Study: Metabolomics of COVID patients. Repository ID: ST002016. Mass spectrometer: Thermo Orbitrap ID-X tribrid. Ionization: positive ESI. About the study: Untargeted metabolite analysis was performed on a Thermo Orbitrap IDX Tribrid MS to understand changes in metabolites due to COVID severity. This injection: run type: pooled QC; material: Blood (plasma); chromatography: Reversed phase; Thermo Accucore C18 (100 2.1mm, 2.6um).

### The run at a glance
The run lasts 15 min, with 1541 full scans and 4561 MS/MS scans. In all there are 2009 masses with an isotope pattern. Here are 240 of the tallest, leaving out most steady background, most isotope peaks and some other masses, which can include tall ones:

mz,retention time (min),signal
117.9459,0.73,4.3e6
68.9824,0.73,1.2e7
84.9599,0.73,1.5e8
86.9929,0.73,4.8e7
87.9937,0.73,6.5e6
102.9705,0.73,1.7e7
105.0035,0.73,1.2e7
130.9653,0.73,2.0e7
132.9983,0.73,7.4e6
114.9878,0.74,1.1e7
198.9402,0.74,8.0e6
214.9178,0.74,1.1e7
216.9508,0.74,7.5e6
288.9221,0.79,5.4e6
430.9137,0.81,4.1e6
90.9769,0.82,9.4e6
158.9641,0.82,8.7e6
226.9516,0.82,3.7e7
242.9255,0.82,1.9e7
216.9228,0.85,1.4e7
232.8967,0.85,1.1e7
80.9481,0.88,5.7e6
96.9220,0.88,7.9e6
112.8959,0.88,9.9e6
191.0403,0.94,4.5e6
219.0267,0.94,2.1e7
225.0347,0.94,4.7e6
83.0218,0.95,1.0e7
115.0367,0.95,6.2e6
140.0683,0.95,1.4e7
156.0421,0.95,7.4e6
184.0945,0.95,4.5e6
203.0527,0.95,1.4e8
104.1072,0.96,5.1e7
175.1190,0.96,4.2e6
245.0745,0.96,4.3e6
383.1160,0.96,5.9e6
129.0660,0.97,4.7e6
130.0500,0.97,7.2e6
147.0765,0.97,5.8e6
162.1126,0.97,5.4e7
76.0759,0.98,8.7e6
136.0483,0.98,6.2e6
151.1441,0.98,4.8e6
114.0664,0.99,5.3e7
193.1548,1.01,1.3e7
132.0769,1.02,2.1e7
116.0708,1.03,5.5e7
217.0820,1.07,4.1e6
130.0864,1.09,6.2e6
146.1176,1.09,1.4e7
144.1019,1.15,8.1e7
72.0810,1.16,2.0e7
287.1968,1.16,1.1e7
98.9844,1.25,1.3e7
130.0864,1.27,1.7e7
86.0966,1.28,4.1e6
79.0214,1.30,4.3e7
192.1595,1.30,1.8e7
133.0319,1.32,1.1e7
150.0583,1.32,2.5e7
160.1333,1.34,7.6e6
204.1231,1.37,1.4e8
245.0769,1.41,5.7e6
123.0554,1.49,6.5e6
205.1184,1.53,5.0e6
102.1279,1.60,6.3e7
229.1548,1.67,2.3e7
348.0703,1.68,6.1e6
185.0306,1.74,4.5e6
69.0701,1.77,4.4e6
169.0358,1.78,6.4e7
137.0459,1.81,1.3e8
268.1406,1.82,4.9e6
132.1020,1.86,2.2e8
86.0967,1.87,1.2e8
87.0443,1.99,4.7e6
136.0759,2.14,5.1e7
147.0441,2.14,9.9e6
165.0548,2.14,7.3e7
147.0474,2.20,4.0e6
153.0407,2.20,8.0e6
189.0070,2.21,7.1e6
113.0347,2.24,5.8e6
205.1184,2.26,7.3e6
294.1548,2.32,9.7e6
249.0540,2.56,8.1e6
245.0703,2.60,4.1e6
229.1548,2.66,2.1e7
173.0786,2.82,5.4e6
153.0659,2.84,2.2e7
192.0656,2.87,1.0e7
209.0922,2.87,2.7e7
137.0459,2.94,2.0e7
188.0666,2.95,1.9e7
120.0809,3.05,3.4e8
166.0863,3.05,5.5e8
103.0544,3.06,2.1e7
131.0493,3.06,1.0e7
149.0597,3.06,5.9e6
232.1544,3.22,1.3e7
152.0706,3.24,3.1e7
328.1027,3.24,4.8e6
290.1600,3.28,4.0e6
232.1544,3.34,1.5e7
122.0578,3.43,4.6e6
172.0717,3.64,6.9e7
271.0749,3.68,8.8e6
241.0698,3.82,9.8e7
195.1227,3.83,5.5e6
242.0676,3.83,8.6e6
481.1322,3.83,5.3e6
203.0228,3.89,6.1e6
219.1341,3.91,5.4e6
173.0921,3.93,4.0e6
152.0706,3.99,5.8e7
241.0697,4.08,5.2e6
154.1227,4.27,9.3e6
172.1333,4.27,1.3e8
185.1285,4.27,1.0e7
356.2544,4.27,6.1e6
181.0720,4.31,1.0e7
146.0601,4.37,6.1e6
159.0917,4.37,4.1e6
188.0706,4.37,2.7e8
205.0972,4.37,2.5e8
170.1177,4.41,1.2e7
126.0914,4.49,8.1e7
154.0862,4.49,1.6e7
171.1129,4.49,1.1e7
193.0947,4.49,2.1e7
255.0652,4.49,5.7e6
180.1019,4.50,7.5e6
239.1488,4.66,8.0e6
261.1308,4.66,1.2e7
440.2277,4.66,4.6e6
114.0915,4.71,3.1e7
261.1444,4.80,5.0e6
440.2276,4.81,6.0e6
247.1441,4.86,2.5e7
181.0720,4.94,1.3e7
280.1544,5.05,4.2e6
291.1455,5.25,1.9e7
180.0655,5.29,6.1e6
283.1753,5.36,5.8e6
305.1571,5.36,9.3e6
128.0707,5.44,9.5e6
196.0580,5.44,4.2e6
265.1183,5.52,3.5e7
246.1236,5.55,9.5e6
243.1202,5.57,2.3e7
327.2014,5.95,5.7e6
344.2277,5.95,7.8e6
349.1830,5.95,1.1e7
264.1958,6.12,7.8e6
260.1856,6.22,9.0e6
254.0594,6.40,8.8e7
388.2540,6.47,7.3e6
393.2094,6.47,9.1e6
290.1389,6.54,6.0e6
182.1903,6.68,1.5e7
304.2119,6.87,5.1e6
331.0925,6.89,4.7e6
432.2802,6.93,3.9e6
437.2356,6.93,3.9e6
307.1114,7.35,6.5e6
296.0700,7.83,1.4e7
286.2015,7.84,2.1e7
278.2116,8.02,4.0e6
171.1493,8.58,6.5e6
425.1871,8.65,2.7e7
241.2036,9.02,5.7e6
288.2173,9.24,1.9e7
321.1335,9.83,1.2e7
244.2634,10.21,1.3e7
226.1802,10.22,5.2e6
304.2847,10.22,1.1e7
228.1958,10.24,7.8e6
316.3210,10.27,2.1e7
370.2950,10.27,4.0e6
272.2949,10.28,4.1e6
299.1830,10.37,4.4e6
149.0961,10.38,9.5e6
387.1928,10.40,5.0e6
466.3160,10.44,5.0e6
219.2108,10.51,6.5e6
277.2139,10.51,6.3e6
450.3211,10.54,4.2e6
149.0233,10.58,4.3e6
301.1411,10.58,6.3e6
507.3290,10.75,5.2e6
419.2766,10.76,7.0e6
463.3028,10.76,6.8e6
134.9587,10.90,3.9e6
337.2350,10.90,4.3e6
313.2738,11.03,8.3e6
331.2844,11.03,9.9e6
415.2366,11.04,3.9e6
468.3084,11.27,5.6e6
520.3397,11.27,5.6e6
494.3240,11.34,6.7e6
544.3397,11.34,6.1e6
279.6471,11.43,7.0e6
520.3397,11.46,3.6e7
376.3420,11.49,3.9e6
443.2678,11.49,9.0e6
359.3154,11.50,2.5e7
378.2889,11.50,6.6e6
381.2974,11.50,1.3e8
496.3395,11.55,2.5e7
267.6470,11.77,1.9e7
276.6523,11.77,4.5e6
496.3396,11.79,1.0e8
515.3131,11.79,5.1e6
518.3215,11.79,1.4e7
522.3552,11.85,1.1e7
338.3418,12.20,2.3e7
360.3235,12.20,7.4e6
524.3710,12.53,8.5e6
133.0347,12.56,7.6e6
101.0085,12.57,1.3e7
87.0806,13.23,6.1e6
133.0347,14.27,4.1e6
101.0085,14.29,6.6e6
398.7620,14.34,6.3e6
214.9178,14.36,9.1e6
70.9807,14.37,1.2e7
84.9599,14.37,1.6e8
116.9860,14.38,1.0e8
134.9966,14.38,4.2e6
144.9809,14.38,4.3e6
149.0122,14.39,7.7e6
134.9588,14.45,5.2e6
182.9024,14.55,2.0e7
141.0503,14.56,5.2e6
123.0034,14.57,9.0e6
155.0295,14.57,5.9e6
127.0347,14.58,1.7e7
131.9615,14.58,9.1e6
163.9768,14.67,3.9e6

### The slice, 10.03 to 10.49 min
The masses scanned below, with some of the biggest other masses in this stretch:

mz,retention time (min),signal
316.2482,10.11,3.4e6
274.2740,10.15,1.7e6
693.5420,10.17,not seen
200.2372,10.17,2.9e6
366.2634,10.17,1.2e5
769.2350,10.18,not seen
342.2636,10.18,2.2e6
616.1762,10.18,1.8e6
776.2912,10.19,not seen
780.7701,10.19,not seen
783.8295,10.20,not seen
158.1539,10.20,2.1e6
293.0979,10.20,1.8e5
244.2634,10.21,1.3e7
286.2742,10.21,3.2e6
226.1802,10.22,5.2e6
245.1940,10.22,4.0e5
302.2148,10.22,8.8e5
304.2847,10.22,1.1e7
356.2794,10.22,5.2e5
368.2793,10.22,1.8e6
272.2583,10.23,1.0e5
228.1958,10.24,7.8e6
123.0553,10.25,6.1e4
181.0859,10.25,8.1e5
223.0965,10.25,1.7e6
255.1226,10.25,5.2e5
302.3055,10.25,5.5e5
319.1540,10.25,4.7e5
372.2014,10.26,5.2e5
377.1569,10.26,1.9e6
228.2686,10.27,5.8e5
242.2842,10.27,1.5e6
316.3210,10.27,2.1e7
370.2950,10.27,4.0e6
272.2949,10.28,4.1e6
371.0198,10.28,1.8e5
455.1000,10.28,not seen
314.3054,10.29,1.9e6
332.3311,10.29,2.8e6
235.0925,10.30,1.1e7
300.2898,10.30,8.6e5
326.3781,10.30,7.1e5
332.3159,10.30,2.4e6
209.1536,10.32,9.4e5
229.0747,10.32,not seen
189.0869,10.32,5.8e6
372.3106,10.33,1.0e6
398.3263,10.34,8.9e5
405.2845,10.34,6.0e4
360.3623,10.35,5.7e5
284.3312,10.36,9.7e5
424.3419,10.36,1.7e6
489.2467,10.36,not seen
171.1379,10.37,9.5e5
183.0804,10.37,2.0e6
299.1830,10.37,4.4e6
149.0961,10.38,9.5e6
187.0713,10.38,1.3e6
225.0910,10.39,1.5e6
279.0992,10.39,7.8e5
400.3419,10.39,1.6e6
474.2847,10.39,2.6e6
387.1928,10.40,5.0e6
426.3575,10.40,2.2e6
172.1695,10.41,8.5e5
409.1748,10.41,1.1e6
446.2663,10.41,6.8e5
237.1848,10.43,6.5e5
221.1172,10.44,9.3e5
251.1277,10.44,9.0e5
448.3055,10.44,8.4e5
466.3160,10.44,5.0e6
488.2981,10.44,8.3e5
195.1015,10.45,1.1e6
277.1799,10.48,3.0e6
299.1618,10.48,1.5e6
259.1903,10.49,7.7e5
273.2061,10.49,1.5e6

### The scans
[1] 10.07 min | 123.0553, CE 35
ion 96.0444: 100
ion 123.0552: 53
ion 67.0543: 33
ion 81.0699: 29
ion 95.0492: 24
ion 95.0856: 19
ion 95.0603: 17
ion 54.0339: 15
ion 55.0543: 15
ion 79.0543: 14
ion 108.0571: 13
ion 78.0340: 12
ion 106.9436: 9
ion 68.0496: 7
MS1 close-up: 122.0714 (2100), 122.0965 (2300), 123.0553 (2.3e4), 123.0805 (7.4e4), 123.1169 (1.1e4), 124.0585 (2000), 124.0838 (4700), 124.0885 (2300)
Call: Ion C6H7N2O+, likely [M+H]+ of C6H6N2O; structure open. The spectrum may be mixed.
Annotated peaks: 54.0339 = C3H4N+ loss of C3H3NO; 55.0543 = C4H7+ loss of C2N2O; 67.0543 = C5H7+ loss of CN2O; 68.0496 = C4H6N+ loss of C2HNO; 78.0340 = C5H4N+ loss of CH3NO; 95.0603 = C5H7N2+ loss of CO; 96.0444 = C5H6NO+ loss of HCN; 123.0552 = C6H7N2O+ precursor
Ranked candidates for C6H6N2O [M+H]+: Picolinamide, NC(=O)c1ccccn1 0.13; none of these 0.87

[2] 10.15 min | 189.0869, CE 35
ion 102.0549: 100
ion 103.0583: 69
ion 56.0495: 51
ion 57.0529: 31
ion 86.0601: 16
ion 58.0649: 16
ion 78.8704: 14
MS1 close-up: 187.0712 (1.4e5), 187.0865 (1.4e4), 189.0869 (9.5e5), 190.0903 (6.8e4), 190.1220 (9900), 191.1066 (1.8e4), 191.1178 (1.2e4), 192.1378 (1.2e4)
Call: The ion is C7H13N2O4+.
Annotated peaks: 56.0495 = C3H6N+; 58.0649 = C3H8N+; 86.0601 = C4H8NO+; 102.0549 = C4H8NO2+ loss of C3H5NO2

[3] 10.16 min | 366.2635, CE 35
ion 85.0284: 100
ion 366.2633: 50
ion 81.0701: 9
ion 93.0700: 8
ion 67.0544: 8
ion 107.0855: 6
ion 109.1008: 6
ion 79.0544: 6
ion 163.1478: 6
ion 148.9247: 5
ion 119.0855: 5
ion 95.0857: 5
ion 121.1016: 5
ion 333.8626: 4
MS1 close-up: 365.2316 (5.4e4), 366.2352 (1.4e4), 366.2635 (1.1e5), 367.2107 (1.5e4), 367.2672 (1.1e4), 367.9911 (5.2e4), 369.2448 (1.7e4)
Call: The ion is C21H36NO4+.
Annotated peaks: 67.0544 = C5H7+; 79.0544 = C6H7+; 81.0701 = C6H9+; 85.0284 = C4H5O2+; 93.0700 = C7H9+; 95.0857 = C7H11+; 107.0855 = C8H11+; 109.1008 = C8H13+; 119.0855 = C9H11+; 121.1016 = C9H13+; 163.1478 = C12H19+; 366.2633 = C21H36NO4+ precursor

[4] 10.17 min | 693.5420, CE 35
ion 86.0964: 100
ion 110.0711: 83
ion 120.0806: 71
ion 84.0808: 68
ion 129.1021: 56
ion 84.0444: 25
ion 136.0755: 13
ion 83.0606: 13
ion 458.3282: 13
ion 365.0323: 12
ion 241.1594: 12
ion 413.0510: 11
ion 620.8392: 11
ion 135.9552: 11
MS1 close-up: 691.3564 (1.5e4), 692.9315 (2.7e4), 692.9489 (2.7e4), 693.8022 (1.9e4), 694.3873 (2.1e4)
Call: Low-mass fragments fit 136.0755 C8H10NO+, 129.1021 C6H13N2O+, 120.0806 C8H10N+, 110.0711 C5H8N3+, 86.0964 C5H12N+, 84.0808 C5H10N+, 84.0444 C4H6NO+, 83.0606 C4H7N2+. Formula: undetermined. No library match.

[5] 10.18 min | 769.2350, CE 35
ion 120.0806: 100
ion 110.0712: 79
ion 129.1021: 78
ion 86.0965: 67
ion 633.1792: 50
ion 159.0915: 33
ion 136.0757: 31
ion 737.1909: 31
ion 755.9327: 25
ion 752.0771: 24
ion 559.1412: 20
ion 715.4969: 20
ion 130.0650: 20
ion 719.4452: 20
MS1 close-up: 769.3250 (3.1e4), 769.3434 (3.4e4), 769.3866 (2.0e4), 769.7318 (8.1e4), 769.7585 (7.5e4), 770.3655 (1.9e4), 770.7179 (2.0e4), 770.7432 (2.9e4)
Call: Low-mass fragments fit 159.0915 C10H11N2+, 136.0757 C8H10NO+, 130.0650 C9H8N+, 129.1021 C6H13N2O+, 120.0806 C8H10N+, 110.0712 C5H8N3+, 86.0965 C5H12N+. Formula: undetermined. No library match.

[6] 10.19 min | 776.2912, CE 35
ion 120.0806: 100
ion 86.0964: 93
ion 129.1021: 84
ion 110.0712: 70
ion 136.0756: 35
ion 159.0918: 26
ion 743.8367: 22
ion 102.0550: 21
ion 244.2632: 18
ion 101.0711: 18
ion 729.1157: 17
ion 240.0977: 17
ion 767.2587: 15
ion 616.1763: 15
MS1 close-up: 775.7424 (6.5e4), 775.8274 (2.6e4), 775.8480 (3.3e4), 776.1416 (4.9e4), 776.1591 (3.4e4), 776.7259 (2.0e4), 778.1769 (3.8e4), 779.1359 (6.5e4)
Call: Low-mass fragments fit 159.0918 C10H11N2+, 136.0756 C8H10NO+, 129.1021 C6H13N2O+, 120.0806 C8H10N+, 110.0712 C5H8N3+, 102.0550 C4H8NO2+, 101.0711 C4H9N2O+, 86.0964 C5H12N+. Formula: undetermined. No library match.

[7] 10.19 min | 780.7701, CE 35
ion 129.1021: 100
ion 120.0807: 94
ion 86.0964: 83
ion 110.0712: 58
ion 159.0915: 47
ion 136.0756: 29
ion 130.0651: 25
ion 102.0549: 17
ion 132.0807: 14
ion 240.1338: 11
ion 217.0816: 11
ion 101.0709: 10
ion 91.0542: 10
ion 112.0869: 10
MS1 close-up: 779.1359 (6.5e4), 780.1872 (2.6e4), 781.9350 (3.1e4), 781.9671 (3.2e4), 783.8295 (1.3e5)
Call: Low-mass fragments fit 159.0915 C10H11N2+, 136.0756 C8H10NO+, 132.0807 C9H10N+, 130.0651 C9H8N+, 129.1021 C6H13N2O+, 120.0807 C8H10N+, 112.0869 C5H10N3+, 110.0712 C5H8N3+, 102.0549 C4H8NO2+, 101.0709 C4H9N2O+, 91.0542 C7H7+, 86.0964 C5H12N+. Formula: undetermined. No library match.

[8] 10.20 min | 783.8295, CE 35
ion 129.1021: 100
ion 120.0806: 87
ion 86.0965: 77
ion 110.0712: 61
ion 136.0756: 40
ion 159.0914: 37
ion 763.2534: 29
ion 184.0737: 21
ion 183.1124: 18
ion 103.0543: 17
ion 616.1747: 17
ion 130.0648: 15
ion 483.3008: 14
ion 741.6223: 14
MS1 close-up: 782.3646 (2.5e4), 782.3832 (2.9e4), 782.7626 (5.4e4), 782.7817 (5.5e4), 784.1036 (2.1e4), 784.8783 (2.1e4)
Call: Low-mass fragments fit 159.0914 C10H11N2+, 136.0756 C8H10NO+, 130.0648 C9H8N+, 129.1021 C6H13N2O+, 120.0806 C8H10N+, 110.0712 C5H8N3+, 103.0543 C8H7+, 86.0965 C5H12N+. Formula: undetermined. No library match.

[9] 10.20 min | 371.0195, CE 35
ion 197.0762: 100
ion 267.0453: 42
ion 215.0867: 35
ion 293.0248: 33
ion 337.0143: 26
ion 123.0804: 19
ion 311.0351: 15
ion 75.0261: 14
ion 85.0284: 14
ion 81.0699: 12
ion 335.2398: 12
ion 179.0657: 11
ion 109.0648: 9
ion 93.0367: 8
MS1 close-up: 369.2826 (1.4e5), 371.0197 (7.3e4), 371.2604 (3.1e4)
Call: Low-mass fragments fit 123.0804 C8H11O+, 109.0648 C7H9O+, 85.0284 C4H5O2+, 81.0699 C6H9+. Formula: undetermined. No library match.

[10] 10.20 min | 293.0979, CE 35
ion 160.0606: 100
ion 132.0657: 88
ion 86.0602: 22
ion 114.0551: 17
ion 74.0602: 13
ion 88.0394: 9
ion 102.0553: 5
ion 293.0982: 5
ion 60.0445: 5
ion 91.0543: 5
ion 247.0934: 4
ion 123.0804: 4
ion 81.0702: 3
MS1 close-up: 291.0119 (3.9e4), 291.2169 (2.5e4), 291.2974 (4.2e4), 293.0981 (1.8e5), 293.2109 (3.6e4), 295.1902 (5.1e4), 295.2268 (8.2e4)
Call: Putatively EDTA (C10H16N2O8, [M+H]+): O=C(O)CN(CCN(CC(=O)O)CC(=O)O)CC(=O)O. Class: Carboxylic acids and derivatives.
Annotated peaks: 60.0445 = C2H6NO+; 74.0602 = C3H8NO+; 86.0602 = C4H8NO+; 88.0394 = C3H6NO2+; 102.0553 = C4H8NO2+; 114.0551 = C5H8NO2+; 132.0657 = C5H10NO3+; 160.0606 = C6H10NO4+; 247.0934 = C9H15N2O6+ loss of CH2O2; 293.0982 = C10H17N2O8+ precursor

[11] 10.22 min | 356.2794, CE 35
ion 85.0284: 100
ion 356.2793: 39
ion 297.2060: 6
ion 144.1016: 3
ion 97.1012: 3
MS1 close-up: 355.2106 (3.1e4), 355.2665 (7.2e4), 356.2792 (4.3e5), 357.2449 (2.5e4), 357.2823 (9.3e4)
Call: acylcarnitine; CAR 13:1; C20H37NO4; [M+H]+.
Annotated peaks: 85.0284 = C4H5O2+; 297.2060 = C17H29O4+ loss of C3H9N; 356.2793 = C20H38NO4+ precursor

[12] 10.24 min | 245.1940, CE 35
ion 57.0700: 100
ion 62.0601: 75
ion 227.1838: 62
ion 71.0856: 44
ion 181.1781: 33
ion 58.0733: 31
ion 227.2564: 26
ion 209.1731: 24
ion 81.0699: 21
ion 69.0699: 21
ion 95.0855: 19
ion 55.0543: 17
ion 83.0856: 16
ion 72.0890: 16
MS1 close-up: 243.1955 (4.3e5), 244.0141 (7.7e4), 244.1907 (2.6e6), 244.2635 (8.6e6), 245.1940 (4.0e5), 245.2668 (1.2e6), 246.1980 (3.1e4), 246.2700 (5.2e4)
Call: Ion C13H26NO3+, likely [M+H]+ of C13H25NO3; structure open. The selected precursor is its M+1 isotope peak. The spectrum may be mixed.

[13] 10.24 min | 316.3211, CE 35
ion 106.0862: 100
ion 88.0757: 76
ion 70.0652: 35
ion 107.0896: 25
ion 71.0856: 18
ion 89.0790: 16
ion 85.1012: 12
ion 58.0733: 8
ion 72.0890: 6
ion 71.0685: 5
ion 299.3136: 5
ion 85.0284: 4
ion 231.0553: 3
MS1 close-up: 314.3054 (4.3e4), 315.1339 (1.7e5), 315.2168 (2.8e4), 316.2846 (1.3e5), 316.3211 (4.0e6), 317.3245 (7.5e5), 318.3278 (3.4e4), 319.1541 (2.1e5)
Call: The ion is C19H42NO2+.
Annotated peaks: 71.0856 = C5H11+; 85.1012 = C6H13+

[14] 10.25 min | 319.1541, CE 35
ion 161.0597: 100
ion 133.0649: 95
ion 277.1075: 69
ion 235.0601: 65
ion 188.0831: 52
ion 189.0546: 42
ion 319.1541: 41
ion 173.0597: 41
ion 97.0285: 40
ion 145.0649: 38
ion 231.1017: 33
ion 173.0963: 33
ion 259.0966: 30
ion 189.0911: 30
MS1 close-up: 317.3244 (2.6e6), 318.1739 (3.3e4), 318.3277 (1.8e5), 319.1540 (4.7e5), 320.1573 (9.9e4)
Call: Ion C18H23O5+, likely [M+H]+ of C18H22O5; structure open.
Annotated peaks: 97.0285 = C5H5O2+; 133.0649 = C9H9O+; 145.0649 = C10H9O+; 161.0597 = C10H9O2+; 173.0597 = C11H9O2+; 173.0963 = C12H13O+; 188.0831 = C12H12O2+•; 189.0546 = C11H9O3+; 189.0911 = C12H13O2+; 231.1017 = C14H15O3+ loss of C4H8O2; 235.0601 = C12H11O5+ loss of C6H12; 259.0966 = C15H15O4+ loss of C3H8O; 277.1075 = C15H17O5+ loss of C3H6; 319.1541 = C18H23O5+ precursor

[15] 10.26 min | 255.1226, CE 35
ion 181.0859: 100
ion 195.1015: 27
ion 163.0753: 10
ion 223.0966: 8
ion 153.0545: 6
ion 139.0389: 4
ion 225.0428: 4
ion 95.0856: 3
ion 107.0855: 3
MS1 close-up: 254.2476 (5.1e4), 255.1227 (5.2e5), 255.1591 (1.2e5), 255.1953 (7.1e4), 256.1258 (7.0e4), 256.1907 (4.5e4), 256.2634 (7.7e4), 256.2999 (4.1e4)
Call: The ion is C13H19O5+.
Annotated peaks: 139.0389 = C7H7O3+; 153.0545 = C8H9O3+; 163.0753 = C10H11O2+ loss of C3H8O3; 181.0859 = C10H13O3+ loss of C3H6O2; 195.1015 = C11H15O3+ loss of C2H4O2; 223.0966 = C12H15O4+ loss of CH4O

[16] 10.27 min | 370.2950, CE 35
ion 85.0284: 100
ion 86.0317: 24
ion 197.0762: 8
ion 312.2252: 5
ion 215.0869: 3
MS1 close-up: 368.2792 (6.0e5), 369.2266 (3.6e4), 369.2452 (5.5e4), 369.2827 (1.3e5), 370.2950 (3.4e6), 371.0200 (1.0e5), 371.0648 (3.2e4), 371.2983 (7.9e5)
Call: The ion is C21H40NO4+. Likely class: Fatty Acyls.
Annotated peaks: 85.0284 = C4H5O2+

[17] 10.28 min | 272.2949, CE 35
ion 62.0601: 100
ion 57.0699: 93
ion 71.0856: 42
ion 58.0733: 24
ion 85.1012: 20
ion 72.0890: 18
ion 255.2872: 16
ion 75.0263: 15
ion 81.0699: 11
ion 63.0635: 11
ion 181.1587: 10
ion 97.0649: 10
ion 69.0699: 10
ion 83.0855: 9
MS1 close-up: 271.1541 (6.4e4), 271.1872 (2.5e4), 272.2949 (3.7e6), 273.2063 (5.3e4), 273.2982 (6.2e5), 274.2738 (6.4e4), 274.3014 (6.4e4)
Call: Ion C17H38NO+, likely [M+H]+ of C17H37NO; structure open.
Annotated peaks: 57.0699 = C4H9+; 62.0601 = C2H8NO+; 69.0699 = C5H9+; 71.0856 = C5H11+; 81.0699 = C6H9+; 83.0855 = C6H11+; 85.1012 = C6H13+

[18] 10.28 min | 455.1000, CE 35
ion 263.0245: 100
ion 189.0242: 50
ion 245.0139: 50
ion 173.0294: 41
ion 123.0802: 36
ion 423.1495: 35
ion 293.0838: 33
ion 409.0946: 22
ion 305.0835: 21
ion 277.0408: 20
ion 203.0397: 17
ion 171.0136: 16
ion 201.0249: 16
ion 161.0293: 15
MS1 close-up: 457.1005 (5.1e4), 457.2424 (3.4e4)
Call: Neutral losses: CH2O2 to 409.0946. Low-mass fragments fit 123.0802 C8H11O+. Formula: undetermined. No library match.

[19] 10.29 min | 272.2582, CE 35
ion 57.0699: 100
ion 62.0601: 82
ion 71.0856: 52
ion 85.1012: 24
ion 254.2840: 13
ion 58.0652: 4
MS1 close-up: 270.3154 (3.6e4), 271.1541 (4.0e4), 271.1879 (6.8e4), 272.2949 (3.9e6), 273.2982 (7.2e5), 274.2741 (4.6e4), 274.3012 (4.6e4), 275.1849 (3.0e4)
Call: Ion formula probably C16H34NO2+. This spectrum alone may not be enough to confirm it. The spectrum may be mixed.
Annotated peaks: 57.0699 = C4H9+; 58.0652 = C3H8N+; 62.0601 = C2H8NO+; 71.0856 = C5H11+; 85.1012 = C6H13+

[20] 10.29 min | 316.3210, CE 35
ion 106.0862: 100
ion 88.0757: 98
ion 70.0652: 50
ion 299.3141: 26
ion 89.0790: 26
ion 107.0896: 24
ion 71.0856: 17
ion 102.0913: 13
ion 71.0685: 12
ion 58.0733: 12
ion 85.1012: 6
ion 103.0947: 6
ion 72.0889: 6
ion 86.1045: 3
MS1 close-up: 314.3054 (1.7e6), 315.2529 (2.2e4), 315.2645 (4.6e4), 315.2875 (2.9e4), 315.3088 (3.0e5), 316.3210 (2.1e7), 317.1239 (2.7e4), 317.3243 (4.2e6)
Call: The ion is C19H42NO2+.
Annotated peaks: 71.0856 = C5H11+; 85.1012 = C6H13+

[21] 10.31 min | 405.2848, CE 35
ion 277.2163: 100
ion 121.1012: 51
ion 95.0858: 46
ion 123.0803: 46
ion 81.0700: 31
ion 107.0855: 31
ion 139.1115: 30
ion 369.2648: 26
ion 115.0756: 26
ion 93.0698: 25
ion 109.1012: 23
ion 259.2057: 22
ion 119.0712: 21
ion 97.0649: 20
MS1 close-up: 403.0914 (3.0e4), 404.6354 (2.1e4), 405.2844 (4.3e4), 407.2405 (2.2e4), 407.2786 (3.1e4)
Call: Neutral losses: 2 H2O to 369.2648. Formula candidates: C21H41O7+ 0.86. Top candidate: [M+H]+ of C21H40O7. Under C21H41O7+: peaks explained: 369.2648 C21H37O5+, 277.2163 C18H29O2+, 259.2057 C18H27O+, 139.1115 C9H15O+, 123.0803 C8H11O+, 121.1012 C9H13+, 119.0712 C5H11O3+, 115.0756 C6H11O2+, 109.1012 C8H13+, 107.0855 C8H11+, 97.0649 C6H9O+, 95.0858 C7H11+, 93.0698 C7H9+, 81.0700 C6H9+. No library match.

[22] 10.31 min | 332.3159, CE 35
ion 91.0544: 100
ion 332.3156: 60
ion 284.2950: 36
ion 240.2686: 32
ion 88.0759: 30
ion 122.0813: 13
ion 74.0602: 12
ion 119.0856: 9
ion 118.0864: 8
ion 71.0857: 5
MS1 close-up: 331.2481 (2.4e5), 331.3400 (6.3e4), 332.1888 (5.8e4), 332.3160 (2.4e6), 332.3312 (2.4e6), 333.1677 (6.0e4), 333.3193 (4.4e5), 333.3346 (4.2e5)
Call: Ion formula probably C19H42NO3+. This scan alone may not settle the call. The spectrum may be mixed.
Annotated peaks: 71.0857 = C5H11+; 74.0602 = C3H8NO+; 88.0759 = C4H10NO+; 91.0544 = C7H7+; 118.0864 = C5H12NO2+; 119.0856 = C9H11+; 122.0813 = C4H12NO3+; 240.2686 = C16H34N+ loss of C3H8O3; 284.2950 = C18H38NO+ loss of CH4O2; 332.3156 = C19H42NO3+ precursor

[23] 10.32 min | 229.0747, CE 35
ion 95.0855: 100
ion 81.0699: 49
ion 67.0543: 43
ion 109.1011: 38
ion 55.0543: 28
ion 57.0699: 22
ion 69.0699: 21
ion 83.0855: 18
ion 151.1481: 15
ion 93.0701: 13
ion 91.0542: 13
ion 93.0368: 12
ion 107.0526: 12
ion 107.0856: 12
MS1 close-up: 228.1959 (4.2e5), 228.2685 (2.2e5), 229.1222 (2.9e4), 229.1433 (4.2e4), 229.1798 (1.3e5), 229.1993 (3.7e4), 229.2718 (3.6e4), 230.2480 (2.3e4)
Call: Low-mass fragments fit 109.1011 C8H13+, 107.0856 C8H11+, 95.0855 C7H11+, 93.0701 C7H9+, 91.0542 C7H7+, 83.0855 C6H11+, 81.0699 C6H9+, 69.0699 C5H9+, 67.0543 C5H7+, 57.0699 C4H9+, 55.0543 C4H7+. Formula: undetermined. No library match.

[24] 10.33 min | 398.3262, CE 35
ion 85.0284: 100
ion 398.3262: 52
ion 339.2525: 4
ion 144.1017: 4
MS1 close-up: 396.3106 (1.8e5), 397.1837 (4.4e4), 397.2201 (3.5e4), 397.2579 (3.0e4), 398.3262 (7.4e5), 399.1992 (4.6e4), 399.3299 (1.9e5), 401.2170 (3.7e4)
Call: Ion C23H44NO4+, likely [M]+ of C23H44NO4; structure open. Likely class: Fatty Acyls.
Annotated peaks: 85.0284 = C4H5O2+; 339.2525 = C20H35O4+ loss of C3H9N; 398.3262 = C23H44NO4+ precursor

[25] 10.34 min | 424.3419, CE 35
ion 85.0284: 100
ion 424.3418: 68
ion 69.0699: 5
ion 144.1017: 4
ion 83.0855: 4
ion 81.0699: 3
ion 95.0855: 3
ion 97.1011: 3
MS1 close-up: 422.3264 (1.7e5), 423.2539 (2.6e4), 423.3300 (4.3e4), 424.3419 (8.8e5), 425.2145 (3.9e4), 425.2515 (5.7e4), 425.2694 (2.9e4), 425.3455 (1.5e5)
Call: The ion is C25H46NO4+. Likely class: Fatty Acyls.
Annotated peaks: 69.0699 = C5H9+; 85.0284 = C4H5O2+; 144.1017 = C7H14NO2+; 424.3418 = C25H46NO4+ precursor

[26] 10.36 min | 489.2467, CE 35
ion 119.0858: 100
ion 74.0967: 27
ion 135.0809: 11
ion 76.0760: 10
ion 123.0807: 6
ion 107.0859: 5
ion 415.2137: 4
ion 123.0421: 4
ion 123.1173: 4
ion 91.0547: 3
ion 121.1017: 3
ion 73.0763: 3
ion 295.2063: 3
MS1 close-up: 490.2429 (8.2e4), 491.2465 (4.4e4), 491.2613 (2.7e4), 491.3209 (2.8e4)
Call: Low-mass fragments fit 135.0809 C9H11O+, 123.0807 C8H11O+, 119.0858 C9H11+, 76.0760 C3H10NO+, 74.0967 C4H12N+. Formula: undetermined. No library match.

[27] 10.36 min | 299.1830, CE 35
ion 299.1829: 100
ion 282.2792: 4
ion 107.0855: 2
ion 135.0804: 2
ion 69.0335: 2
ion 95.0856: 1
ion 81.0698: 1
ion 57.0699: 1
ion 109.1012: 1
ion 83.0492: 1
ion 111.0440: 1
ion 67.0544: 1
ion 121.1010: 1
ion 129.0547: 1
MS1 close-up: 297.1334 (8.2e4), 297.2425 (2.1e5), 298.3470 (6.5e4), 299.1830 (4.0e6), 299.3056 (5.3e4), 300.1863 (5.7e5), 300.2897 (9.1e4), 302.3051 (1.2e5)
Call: The ion is C14H28NaO5+. Another ion of the same compound would help confirm this.
Annotated peaks: 57.0699 = C4H9+; 67.0544 = C5H7+; 69.0335 = C4H5O+; 81.0698 = C6H9+; 83.0492 = C5H7O+; 95.0856 = C7H11+; 107.0855 = C8H11+; 109.1012 = C8H13+; 111.0440 = C6H7O2+; 121.1010 = C9H13+; 129.0547 = C6H9O3+; 135.0804 = C9H11O+; 299.1829 = C14H28NaO5+ precursor

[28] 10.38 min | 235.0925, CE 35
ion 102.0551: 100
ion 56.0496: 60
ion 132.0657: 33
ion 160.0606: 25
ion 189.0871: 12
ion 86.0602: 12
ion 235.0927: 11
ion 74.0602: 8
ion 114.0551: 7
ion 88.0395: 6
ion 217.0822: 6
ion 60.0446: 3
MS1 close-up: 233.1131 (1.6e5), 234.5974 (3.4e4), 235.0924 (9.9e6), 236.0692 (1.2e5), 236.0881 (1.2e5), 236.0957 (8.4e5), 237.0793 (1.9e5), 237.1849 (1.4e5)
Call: Likely Ethylenediaminetriacetic acid, O=C(O)CNCCN(CC(=O)O)CC(=O)O (C8H14N2O6, [M+H]+). Likely class: Carboxylic acids and derivatives.
Annotated peaks: 56.0496 = C3H6N+; 74.0602 = C3H8NO+; 86.0602 = C4H8NO+; 88.0395 = C3H6NO2+; 102.0551 = C4H8NO2+; 114.0551 = C5H8NO2+; 132.0657 = C5H10NO3+; 160.0606 = C6H10NO4+ loss of C2H5NO2; 189.0871 = C7H13N2O4+ loss of CH2O2; 217.0822 = C8H13N2O5+ loss of H2O; 235.0927 = C8H15N2O6+ precursor
Ranked candidates for C8H14N2O6 [M+H]+: Ethylenediaminetriacetic acid, O=C(O)CNCCN(CC(=O)O)CC(=O)O 0.71; none of these 0.29

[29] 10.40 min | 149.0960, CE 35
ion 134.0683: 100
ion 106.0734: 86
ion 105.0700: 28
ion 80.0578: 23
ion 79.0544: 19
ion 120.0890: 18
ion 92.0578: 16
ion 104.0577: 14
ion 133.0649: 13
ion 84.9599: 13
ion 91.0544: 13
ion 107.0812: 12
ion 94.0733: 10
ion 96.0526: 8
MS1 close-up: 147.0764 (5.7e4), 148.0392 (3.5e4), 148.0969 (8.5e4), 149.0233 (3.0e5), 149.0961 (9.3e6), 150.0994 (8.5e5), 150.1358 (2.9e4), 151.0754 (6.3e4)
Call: Ion formula probably C10H13O+. Much of the strong signal is not assigned to this ion.

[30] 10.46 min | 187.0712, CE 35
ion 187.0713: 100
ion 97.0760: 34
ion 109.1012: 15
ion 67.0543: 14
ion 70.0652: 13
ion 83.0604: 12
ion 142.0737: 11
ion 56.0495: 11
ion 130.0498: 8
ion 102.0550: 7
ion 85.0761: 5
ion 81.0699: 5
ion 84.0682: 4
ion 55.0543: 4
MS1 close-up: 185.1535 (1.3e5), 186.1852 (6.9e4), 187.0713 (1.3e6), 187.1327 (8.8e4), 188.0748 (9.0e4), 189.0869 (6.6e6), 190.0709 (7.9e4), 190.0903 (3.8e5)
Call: The ion is C7H11N2O4+. Likely class: Carboxylic acids and derivatives. This scan alone may not settle the call.
Annotated peaks: 55.0543 = C4H7+; 56.0495 = C3H6N+; 67.0543 = C5H7+; 70.0652 = C4H8N+; 81.0699 = C6H9+; 83.0604 = C4H7N2+; 85.0761 = C4H9N2+; 97.0760 = C5H9N2+ loss of C2H2O4; 102.0550 = C4H8NO2+ loss of C3H3NO2; 130.0498 = C5H8NO3+ loss of C2H3NO; 187.0713 = C7H11N2O4+ precursor

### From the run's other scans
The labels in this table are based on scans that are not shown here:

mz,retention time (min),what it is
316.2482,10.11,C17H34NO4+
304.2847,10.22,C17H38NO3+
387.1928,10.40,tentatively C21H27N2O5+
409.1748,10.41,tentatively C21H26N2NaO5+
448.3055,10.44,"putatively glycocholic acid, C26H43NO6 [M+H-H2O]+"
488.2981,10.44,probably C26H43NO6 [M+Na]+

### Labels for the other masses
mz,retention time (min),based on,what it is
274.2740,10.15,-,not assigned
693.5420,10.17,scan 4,not assigned
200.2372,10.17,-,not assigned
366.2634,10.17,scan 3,C21H36NO4+
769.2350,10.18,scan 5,not assigned
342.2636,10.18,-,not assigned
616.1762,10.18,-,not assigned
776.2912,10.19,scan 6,not assigned
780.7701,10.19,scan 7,not assigned
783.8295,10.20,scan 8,not assigned
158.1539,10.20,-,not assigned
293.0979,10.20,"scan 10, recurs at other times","putatively EDTA, C10H16N2O8 [M+H]+, usually a lab contaminant (perhaps background, or a peak's tail)"
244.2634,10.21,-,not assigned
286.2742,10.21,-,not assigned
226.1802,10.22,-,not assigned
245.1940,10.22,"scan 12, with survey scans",probably an isotope peak of 243.1954
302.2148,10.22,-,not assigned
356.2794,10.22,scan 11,"CAR 13:1, C20H37NO4 [M+H]+"
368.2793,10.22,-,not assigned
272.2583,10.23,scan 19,tentatively C16H34NO2+ (the spectrum may be mixed)
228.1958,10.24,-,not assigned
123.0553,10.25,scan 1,probably C6H6N2O [M+H]+ (the spectrum may be mixed)
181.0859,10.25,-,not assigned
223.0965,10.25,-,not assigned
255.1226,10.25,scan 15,C13H19O5+
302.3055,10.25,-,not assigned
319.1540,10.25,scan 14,probably C18H22O5 [M+H]+
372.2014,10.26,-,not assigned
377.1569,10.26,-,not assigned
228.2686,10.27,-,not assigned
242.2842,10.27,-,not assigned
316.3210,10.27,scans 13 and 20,C19H42NO2+
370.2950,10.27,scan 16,"C21H40NO4+, in a PEG-type series, so probably a contaminant"
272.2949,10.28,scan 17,probably C17H37NO [M+H]+
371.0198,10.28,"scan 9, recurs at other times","not assigned (perhaps background, or a peak's tail)"
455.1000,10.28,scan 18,not assigned
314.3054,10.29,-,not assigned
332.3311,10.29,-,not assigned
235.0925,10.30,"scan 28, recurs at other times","likely Ethylenediaminetriacetic acid, C8H14N2O6 [M+H]+ (perhaps background, or a peak's tail)"
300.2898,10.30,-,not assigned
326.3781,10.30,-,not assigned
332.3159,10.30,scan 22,tentatively C19H42NO3+ (the spectrum may be mixed)
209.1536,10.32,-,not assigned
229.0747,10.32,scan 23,not assigned
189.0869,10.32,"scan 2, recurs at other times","C7H13N2O4+ (perhaps background, or a peak's tail)"
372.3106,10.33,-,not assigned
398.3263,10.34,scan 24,probably C23H44NO4 [M]+
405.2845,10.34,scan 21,not assigned
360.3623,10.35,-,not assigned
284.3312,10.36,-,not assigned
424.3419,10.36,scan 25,C25H46NO4+
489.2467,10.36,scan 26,not assigned
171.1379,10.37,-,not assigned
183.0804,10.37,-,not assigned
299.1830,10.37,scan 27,probably C14H28NaO5+
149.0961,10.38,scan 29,tentatively C10H13O+ (the spectrum may be mixed)
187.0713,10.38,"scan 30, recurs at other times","probably C7H11N2O4+ (perhaps background, or a peak's tail)"
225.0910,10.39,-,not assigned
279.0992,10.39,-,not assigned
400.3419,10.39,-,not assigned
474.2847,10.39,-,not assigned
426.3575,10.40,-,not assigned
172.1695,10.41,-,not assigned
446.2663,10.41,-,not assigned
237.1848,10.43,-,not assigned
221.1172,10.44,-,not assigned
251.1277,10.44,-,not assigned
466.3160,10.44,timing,probably [M+H]+ of the molecule that gives 488.2981 (C26H43NO6)
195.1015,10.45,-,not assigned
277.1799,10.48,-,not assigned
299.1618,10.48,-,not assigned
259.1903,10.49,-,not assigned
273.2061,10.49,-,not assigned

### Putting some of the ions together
- At 10.44 min, 2 masses probably come from one molecule, C26H43NO6: 488.2981 [M+Na]+ and 466.3160 [M+H]+.